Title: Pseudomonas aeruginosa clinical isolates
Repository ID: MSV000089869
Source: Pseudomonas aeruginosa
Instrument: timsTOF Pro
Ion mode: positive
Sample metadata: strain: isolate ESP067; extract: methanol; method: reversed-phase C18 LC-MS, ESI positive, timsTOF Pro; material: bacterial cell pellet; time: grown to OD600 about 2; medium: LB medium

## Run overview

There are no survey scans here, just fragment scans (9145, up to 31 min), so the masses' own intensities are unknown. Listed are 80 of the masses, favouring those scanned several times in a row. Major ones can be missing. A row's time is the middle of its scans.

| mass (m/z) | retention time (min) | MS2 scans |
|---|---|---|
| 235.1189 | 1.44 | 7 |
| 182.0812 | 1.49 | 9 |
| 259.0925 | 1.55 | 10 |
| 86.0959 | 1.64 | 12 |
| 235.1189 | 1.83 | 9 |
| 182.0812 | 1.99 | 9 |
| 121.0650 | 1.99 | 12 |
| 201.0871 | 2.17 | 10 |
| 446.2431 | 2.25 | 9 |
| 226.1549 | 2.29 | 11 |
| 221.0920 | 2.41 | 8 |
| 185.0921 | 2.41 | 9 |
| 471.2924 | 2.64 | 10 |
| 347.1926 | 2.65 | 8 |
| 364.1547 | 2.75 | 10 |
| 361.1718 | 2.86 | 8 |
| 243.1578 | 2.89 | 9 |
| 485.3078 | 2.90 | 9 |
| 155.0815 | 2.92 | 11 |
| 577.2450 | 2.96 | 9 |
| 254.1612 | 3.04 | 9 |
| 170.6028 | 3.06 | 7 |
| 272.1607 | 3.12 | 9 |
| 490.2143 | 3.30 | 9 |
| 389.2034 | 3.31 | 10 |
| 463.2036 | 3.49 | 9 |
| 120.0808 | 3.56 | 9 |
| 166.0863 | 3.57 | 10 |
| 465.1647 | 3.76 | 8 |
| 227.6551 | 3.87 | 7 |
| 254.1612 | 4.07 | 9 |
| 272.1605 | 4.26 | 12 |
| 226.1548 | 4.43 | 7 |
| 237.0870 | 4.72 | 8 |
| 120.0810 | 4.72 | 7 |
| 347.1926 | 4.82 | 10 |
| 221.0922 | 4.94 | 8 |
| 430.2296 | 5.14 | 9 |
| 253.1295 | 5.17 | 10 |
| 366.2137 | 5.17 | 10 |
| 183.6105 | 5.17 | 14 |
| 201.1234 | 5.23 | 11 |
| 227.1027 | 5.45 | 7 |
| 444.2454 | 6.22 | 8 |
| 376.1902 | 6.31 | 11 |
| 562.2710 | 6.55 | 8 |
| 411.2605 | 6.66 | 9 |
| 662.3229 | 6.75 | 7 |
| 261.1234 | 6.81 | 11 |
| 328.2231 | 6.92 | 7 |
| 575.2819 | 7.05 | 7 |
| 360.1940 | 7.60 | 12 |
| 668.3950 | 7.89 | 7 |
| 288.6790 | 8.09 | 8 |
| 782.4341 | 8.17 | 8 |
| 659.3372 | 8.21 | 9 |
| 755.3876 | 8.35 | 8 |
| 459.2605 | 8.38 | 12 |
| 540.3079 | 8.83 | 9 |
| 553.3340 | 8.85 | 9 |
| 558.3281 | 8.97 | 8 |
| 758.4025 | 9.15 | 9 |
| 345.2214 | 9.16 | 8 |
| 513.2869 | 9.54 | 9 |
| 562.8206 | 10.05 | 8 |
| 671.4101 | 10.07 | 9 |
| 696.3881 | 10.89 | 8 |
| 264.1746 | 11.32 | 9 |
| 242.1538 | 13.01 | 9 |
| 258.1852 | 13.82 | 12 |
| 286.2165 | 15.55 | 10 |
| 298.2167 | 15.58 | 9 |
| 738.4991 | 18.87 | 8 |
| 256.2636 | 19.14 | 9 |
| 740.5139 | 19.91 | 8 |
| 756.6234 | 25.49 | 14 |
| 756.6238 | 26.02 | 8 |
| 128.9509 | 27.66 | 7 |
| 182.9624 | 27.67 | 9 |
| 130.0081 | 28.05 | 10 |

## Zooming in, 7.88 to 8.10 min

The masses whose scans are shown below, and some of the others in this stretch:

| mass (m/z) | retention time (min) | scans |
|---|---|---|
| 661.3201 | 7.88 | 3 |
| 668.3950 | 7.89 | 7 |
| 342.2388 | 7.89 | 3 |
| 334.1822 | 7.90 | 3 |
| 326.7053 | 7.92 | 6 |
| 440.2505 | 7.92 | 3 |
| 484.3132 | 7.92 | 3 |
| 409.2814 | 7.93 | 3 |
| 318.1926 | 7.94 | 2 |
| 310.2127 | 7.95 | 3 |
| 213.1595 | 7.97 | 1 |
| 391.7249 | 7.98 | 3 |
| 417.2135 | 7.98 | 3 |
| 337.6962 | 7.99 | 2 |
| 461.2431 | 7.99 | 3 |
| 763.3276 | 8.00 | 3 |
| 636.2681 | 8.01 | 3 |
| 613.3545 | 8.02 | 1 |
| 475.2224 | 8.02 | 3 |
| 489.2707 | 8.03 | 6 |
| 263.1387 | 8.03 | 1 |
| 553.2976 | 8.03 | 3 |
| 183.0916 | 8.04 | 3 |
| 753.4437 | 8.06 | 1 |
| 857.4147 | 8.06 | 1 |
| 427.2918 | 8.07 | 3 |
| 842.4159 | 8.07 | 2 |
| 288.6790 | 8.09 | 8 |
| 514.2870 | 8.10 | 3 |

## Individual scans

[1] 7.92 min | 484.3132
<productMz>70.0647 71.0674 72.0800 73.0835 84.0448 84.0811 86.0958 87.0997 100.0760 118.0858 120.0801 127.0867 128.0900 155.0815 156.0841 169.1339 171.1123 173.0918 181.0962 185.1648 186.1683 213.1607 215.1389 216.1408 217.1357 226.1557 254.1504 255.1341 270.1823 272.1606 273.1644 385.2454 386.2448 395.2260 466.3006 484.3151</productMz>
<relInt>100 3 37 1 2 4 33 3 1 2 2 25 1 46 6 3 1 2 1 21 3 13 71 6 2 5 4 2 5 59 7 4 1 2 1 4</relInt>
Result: C23H42N5O6+; most likely C23H41N5O6 as [M+H]+. No structure assigned. (p = 0.99). Likely class: Polypeptides.
Chance of each structure for C23H41N5O6 [M+H]+:
0.47 CC(C)CC(NC(=O)C(N)C(C)C)C(=O)NCC(=O)N1CCCC1C(=O)NC(C(=O)O)C(C)C
0.04 CCC(C)C(NC(=O)C(N)C(C)C)C(=O)NCC(=O)N1CCCC1C(=O)NC(C(=O)O)C(C)C (in silico)
0.04 CCC(C)C(N)C(=O)NC(C(=O)NCC(=O)N1CCCC1C(=O)NC(C(=O)O)C(C)C)C(C)C (in silico)
0.45 other
Fragment ions:
70.0647 C4H8N+
72.0800 C4H10N+
86.0958 C5H12N+
127.0867 C6H11N2O+
155.0815 C7H11N2O2+
185.1648 C10H21N2O+
213.1607 C11H21N2O2+
215.1389 C10H19N2O3+
226.1557 C11H20N3O2+
270.1823 C13H24N3O3+
272.1606 C12H22N3O4+
484.3151 precursor

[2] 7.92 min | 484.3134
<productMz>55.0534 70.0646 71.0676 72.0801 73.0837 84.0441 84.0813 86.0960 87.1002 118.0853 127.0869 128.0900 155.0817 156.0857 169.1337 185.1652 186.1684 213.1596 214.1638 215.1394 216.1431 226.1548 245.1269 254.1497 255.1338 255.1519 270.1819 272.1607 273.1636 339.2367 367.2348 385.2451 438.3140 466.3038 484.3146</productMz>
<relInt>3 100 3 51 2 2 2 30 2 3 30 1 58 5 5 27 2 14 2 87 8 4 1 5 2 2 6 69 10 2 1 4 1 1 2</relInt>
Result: C23H42N5O6+; most likely C23H41N5O6 as [M+H]+. No structure assigned. (p = 1.00). Likely class: Polypeptides.
Chance of each structure for C23H41N5O6 [M+H]+:
0.47 CC(C)CC(NC(=O)C(N)C(C)C)C(=O)NCC(=O)N1CCCC1C(=O)NC(C(=O)O)C(C)C
0.04 CCC(C)C(NC(=O)C(N)C(C)C)C(=O)NCC(=O)N1CCCC1C(=O)NC(C(=O)O)C(C)C (in silico)
0.04 CCC(C)C(N)C(=O)NC(C(=O)NCC(=O)N1CCCC1C(=O)NC(C(=O)O)C(C)C)C(C)C (in silico)
0.45 other
Fragment ions:
70.0646 C4H8N+
72.0801 C4H10N+
86.0960 C5H12N+
127.0869 C6H11N2O+
155.0817 C7H11N2O2+
169.1337 C9H17N2O+
185.1652 C10H21N2O+
213.1596 C11H21N2O2+
215.1394 C10H19N2O3+
226.1548 C11H20N3O2+
254.1497 C12H20N3O3+
270.1819 C13H24N3O3+
272.1607 C12H22N3O4+
385.2451 C18H33N4O5+ (C5H9NO lost)
484.3146 precursor

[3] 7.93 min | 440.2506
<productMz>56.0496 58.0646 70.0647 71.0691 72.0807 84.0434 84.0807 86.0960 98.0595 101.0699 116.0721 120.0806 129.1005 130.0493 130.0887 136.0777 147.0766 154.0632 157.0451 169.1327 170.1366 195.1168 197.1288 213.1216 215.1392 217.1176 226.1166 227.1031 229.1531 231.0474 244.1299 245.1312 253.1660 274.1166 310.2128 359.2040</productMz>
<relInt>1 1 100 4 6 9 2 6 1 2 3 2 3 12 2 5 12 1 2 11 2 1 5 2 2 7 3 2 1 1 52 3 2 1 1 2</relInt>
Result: C20H34N5O6+; most likely C20H33N5O6 as [M+H]+. No structure assigned. (p = 0.95). Likely class: Polypeptides.
Chance of each structure for C20H33N5O6 [M+H]+:
0.22 CC(C)C(NC(=O)C1CCCN1)C(=O)N1CCCC1C(=O)NC(CCC(N)=O)C(=O)O (in silico)
0.78 other
Fragment ions:
70.0647 C4H8N+
72.0807 C4H10N+
86.0960 C5H12N+
130.0493 C5H8NO3+
147.0766 C5H11N2O3+
197.1288 C10H17N2O2+
217.1176 C9H17N2O4+
244.1299 C10H18N3O4+

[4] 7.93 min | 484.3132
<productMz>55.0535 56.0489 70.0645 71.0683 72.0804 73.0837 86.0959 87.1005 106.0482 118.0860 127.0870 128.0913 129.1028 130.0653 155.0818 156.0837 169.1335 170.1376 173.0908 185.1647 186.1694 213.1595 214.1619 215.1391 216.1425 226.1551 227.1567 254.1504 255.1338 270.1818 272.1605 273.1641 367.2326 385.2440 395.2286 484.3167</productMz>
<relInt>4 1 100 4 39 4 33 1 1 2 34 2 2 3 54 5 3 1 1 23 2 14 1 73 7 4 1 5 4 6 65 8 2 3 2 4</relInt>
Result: C23H42N5O6+; most likely C23H41N5O6 as [M+H]+. No structure assigned. (p = 0.99). Likely class: Polypeptides.
Chance of each structure for C23H41N5O6 [M+H]+:
0.47 CC(C)CC(NC(=O)C(N)C(C)C)C(=O)NCC(=O)N1CCCC1C(=O)NC(C(=O)O)C(C)C
0.04 CCC(C)C(NC(=O)C(N)C(C)C)C(=O)NCC(=O)N1CCCC1C(=O)NC(C(=O)O)C(C)C (in silico)
0.04 CCC(C)C(N)C(=O)NC(C(=O)NCC(=O)N1CCCC1C(=O)NC(C(=O)O)C(C)C)C(C)C (in silico)
0.45 other
Fragment ions:
55.0535 C4H7+
70.0645 C4H8N+
72.0804 C4H10N+
86.0959 C5H12N+
127.0870 C6H11N2O+
155.0818 C7H11N2O2+
185.1647 C10H21N2O+
213.1595 C11H21N2O2+
215.1391 C10H19N2O3+
226.1551 C11H20N3O2+
254.1504 C12H20N3O3+
270.1818 C13H24N3O3+
272.1605 C12H22N3O4+
484.3167 precursor

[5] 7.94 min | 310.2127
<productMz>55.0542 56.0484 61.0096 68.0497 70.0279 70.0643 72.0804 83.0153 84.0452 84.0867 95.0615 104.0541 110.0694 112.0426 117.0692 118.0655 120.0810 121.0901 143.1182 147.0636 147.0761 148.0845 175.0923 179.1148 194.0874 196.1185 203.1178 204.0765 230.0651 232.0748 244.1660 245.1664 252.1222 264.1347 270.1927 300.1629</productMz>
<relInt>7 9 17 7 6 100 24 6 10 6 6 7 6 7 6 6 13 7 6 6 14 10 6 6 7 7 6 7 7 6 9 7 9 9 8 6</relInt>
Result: The ion is C16H28N3O3+. (p = 0.95).
Fragment ions:
55.0542 C4H7+
68.0497 C4H6N+
70.0279 C3H4NO+
70.0643 C4H8N+
72.0804 C4H10N+
84.0452 C4H6NO+
117.0692 C9H9+
118.0655 C8H8N+
120.0810 C8H10N+
143.1182 C7H15N2O+
147.0761 C5H11N2O3+
244.1660 C11H22N3O3+ (C5H6 lost)

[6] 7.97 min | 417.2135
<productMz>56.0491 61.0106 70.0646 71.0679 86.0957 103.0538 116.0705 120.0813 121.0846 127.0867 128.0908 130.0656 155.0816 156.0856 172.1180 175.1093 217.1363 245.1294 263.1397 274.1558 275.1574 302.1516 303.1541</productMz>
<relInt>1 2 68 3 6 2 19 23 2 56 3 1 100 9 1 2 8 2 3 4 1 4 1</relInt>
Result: C21H29N4O5+; most likely C21H28N4O5 as [M+H]+. No structure assigned. (p = 0.99). Likely class: Polypeptides.
Chance of each structure for C21H28N4O5 [M+H]+:
0.21 NCC(=O)N1CCCC1C(=O)NC(Cc1ccccc1)C(=O)N1CCCC1C(=O)O (in silico)
0.79 other
Fragment ions:
70.0646 C4H8N+
86.0957 C5H12N+
116.0705 C5H10NO2+
120.0813 C8H10N+
127.0867 C6H11N2O+
155.0816 C7H11N2O2+
274.1558 C15H20N3O2+

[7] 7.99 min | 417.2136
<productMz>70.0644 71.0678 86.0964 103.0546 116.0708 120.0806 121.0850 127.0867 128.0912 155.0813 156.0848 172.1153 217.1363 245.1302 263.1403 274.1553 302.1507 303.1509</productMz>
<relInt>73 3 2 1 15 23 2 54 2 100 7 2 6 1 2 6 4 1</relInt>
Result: C21H29N4O5+; most likely C21H28N4O5 as [M+H]+. No structure assigned. (p = 0.99). Likely class: Polypeptides.
Chance of each structure for C21H28N4O5 [M+H]+:
0.21 NCC(=O)N1CCCC1C(=O)NC(Cc1ccccc1)C(=O)N1CCCC1C(=O)O (in silico)
0.79 other
Fragment ions:
70.0644 C4H8N+
116.0708 C5H10NO2+
120.0806 C8H10N+
127.0867 C6H11N2O+
155.0813 C7H11N2O2+
274.1553 C15H20N3O2+

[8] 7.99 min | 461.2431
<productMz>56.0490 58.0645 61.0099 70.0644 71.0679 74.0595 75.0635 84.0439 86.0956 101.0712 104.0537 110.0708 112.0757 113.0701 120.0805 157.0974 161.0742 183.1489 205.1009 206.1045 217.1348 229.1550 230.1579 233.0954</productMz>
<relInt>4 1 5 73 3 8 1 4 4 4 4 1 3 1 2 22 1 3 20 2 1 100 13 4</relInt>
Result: The ion is C20H37N4O6S+. (p = 1.00). Likely class: Carboxylic acids and derivatives.
Fragment ions:
56.0490 C3H6N+
61.0099 C2H5S+
70.0644 C4H8N+
74.0595 C3H8NO+
86.0956 C5H12N+
101.0712 C4H9N2O+
104.0537 C4H10NS+
157.0974 C7H13N2O2+
229.1550 C11H21N2O3+

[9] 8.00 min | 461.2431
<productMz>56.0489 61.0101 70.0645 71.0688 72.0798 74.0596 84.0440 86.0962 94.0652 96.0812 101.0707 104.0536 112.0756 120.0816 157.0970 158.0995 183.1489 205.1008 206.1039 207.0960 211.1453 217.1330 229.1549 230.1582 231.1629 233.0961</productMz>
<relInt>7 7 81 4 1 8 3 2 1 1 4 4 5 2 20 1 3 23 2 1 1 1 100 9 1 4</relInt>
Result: The ion is C20H37N4O6S+. (p = 1.00). Likely class: Carboxylic acids and derivatives.
Fragment ions:
56.0489 C3H6N+
61.0101 C2H5S+
70.0645 C4H8N+
74.0596 C3H8NO+
101.0707 C4H9N2O+
104.0536 C4H10NS+
112.0756 C6H10NO+
157.0970 C7H13N2O2+
229.1549 C11H21N2O3+

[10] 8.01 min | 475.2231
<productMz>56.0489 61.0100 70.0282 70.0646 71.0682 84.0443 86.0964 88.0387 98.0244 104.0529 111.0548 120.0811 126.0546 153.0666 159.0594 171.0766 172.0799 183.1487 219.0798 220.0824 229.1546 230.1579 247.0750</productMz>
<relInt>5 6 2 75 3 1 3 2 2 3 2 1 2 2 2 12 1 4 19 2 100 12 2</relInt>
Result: The ion is C20H35N4O7S+. (p = 1.00).
Fragment ions:
56.0489 C3H6N+
61.0100 C2H5S+
70.0646 C4H8N+
171.0766 C7H11N2O3+
229.1546 C11H21N2O3+

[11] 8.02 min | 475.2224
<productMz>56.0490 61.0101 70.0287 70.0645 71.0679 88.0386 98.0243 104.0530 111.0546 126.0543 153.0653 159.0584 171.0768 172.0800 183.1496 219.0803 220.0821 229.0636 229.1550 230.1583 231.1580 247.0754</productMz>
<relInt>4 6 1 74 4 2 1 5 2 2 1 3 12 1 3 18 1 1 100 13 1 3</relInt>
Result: The ion is C20H35N4O7S+. (p = 1.00).
Fragment ions:
61.0101 C2H5S+
70.0645 C4H8N+
104.0530 C4H10NS+
171.0768 C7H11N2O3+
229.1550 C11H21N2O3+

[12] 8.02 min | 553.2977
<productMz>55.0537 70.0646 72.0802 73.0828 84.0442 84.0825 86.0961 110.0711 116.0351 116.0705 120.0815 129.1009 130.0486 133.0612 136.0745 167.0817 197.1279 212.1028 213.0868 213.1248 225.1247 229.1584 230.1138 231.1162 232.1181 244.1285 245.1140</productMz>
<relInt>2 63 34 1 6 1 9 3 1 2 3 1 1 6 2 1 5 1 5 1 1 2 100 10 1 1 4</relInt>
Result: The ion is C25H41N6O8+. (p = 0.99).
Fragment ions:
70.0646 C4H8N+
72.0802 C4H10N+
84.0442 C4H6NO+
86.0961 C5H12N+
133.0612 C4H9N2O3+
197.1279 C10H17N2O2+
213.0868 C9H13N2O4+
230.1138 C9H16N3O4+

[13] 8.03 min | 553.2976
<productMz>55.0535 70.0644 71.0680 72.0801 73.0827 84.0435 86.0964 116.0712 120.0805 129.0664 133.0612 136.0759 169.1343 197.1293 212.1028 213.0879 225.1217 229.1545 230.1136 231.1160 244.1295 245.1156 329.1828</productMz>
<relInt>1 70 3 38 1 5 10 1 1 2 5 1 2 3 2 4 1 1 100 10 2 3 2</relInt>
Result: The ion is C25H41N6O8+. (p = 0.99).
Fragment ions:
70.0644 C4H8N+
72.0801 C4H10N+
86.0964 C5H12N+
133.0612 C4H9N2O3+
230.1136 C9H16N3O4+

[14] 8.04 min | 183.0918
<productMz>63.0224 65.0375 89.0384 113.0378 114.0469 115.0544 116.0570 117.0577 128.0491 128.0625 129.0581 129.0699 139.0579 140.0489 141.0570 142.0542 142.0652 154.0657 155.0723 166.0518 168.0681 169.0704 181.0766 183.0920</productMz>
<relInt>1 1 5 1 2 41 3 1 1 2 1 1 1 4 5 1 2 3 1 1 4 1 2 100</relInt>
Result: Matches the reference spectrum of Harman. Formula C12H10N2, ion [M+H]+, structure Cc1nccc2c1[nH]c1ccccc12. Isomers are not excluded. Compound class: Alkaloids and derivatives > Harmala alkaloids.
Fragment ions:
89.0384 C7H5+ (C5H6N2 lost)
115.0544 C9H7+ (C3H4N2 lost)
140.0489 C10H6N+ (C2H5N lost)
141.0570 C10H7N+•
142.0652 C10H8N+ (C2H3N lost)
154.0657 C11H8N+ (CH3N lost)
168.0681 C11H8N2+•
183.0920 precursor

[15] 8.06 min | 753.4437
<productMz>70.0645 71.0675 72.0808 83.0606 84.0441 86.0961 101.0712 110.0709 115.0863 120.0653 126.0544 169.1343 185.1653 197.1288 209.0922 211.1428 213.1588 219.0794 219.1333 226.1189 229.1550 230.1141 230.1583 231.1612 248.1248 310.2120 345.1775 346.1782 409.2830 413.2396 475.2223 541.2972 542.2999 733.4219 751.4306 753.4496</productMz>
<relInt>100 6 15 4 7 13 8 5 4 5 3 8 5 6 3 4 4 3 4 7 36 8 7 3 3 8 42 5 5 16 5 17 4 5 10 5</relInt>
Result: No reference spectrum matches. No formula scored well. Small ions: 169.1343 C9H17N2O+, 101.0712 C4H9N2O+, 86.0961 C5H12N+, 84.0441 C4H6NO+, 72.0808 C4H10N+, 70.0645 C4H8N+. Often a marker: 70.0645 (proline immonium); isomers are possible.

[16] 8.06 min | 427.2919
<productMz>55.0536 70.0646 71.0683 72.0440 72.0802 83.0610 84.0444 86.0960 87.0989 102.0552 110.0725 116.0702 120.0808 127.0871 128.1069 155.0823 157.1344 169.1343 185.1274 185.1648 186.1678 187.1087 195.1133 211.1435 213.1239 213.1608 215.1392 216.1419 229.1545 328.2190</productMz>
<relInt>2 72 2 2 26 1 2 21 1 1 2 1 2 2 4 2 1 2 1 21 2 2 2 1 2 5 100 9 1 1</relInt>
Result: C21H39N4O5+; most likely C21H38N4O5 as [M+H]+. No structure assigned. (p = 0.98). Likely class: Polypeptides.
Chance of each structure for C21H38N4O5 [M+H]+:
0.15 CC(C)CC(NC(=O)C(N)C(C)C)C(=O)N1CCCC1C(=O)NC(C(=O)O)C(C)C
0.07 CCC(C)C(NC(=O)C(N)C(C)C)C(=O)N1CCCC1C(=O)NC(C(=O)O)C(C)C (in silico)
0.78 other
Fragment ions:
70.0646 C4H8N+
72.0802 C4H10N+
86.0960 C5H12N+
185.1648 C10H21N2O+
213.1608 C11H21N2O2+
215.1392 C10H19N2O3+

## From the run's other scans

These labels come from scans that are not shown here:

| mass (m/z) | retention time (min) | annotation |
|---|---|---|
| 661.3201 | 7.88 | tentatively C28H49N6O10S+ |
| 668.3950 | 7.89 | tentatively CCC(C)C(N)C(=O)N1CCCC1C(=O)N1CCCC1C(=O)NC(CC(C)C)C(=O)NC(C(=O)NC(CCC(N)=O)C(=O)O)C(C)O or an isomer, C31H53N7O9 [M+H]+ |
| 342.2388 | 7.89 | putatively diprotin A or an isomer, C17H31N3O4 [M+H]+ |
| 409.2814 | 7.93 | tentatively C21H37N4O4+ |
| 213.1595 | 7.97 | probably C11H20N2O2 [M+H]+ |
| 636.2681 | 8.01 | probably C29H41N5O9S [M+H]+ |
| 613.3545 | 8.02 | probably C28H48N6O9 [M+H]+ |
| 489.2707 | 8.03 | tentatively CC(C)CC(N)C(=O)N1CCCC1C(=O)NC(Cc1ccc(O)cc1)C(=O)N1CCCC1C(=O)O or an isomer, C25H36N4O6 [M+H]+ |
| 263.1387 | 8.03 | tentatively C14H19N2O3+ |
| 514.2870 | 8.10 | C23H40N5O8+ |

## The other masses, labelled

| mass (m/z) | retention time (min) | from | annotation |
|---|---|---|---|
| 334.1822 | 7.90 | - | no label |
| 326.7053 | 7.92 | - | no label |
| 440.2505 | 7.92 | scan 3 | probably C20H33N5O6 [M+H]+ |
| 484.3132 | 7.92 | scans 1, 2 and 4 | probably C23H41N5O6 [M+H]+ |
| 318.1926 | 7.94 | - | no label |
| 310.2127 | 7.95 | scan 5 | C16H28N3O3+ |
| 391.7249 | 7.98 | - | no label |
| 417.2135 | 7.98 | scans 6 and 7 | probably C21H28N4O5 [M+H]+ |
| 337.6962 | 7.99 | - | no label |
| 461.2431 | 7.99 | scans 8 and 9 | C20H37N4O6S+ |
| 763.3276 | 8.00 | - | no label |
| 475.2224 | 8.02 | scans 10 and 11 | C20H35N4O7S+ |
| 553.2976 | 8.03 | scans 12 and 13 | C25H41N6O8+ |
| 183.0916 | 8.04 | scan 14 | putatively Harman, C12H10N2 [M+H]+ |
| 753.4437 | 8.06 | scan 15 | no label |
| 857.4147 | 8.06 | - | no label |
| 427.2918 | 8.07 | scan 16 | probably C21H38N4O5 [M+H]+ |
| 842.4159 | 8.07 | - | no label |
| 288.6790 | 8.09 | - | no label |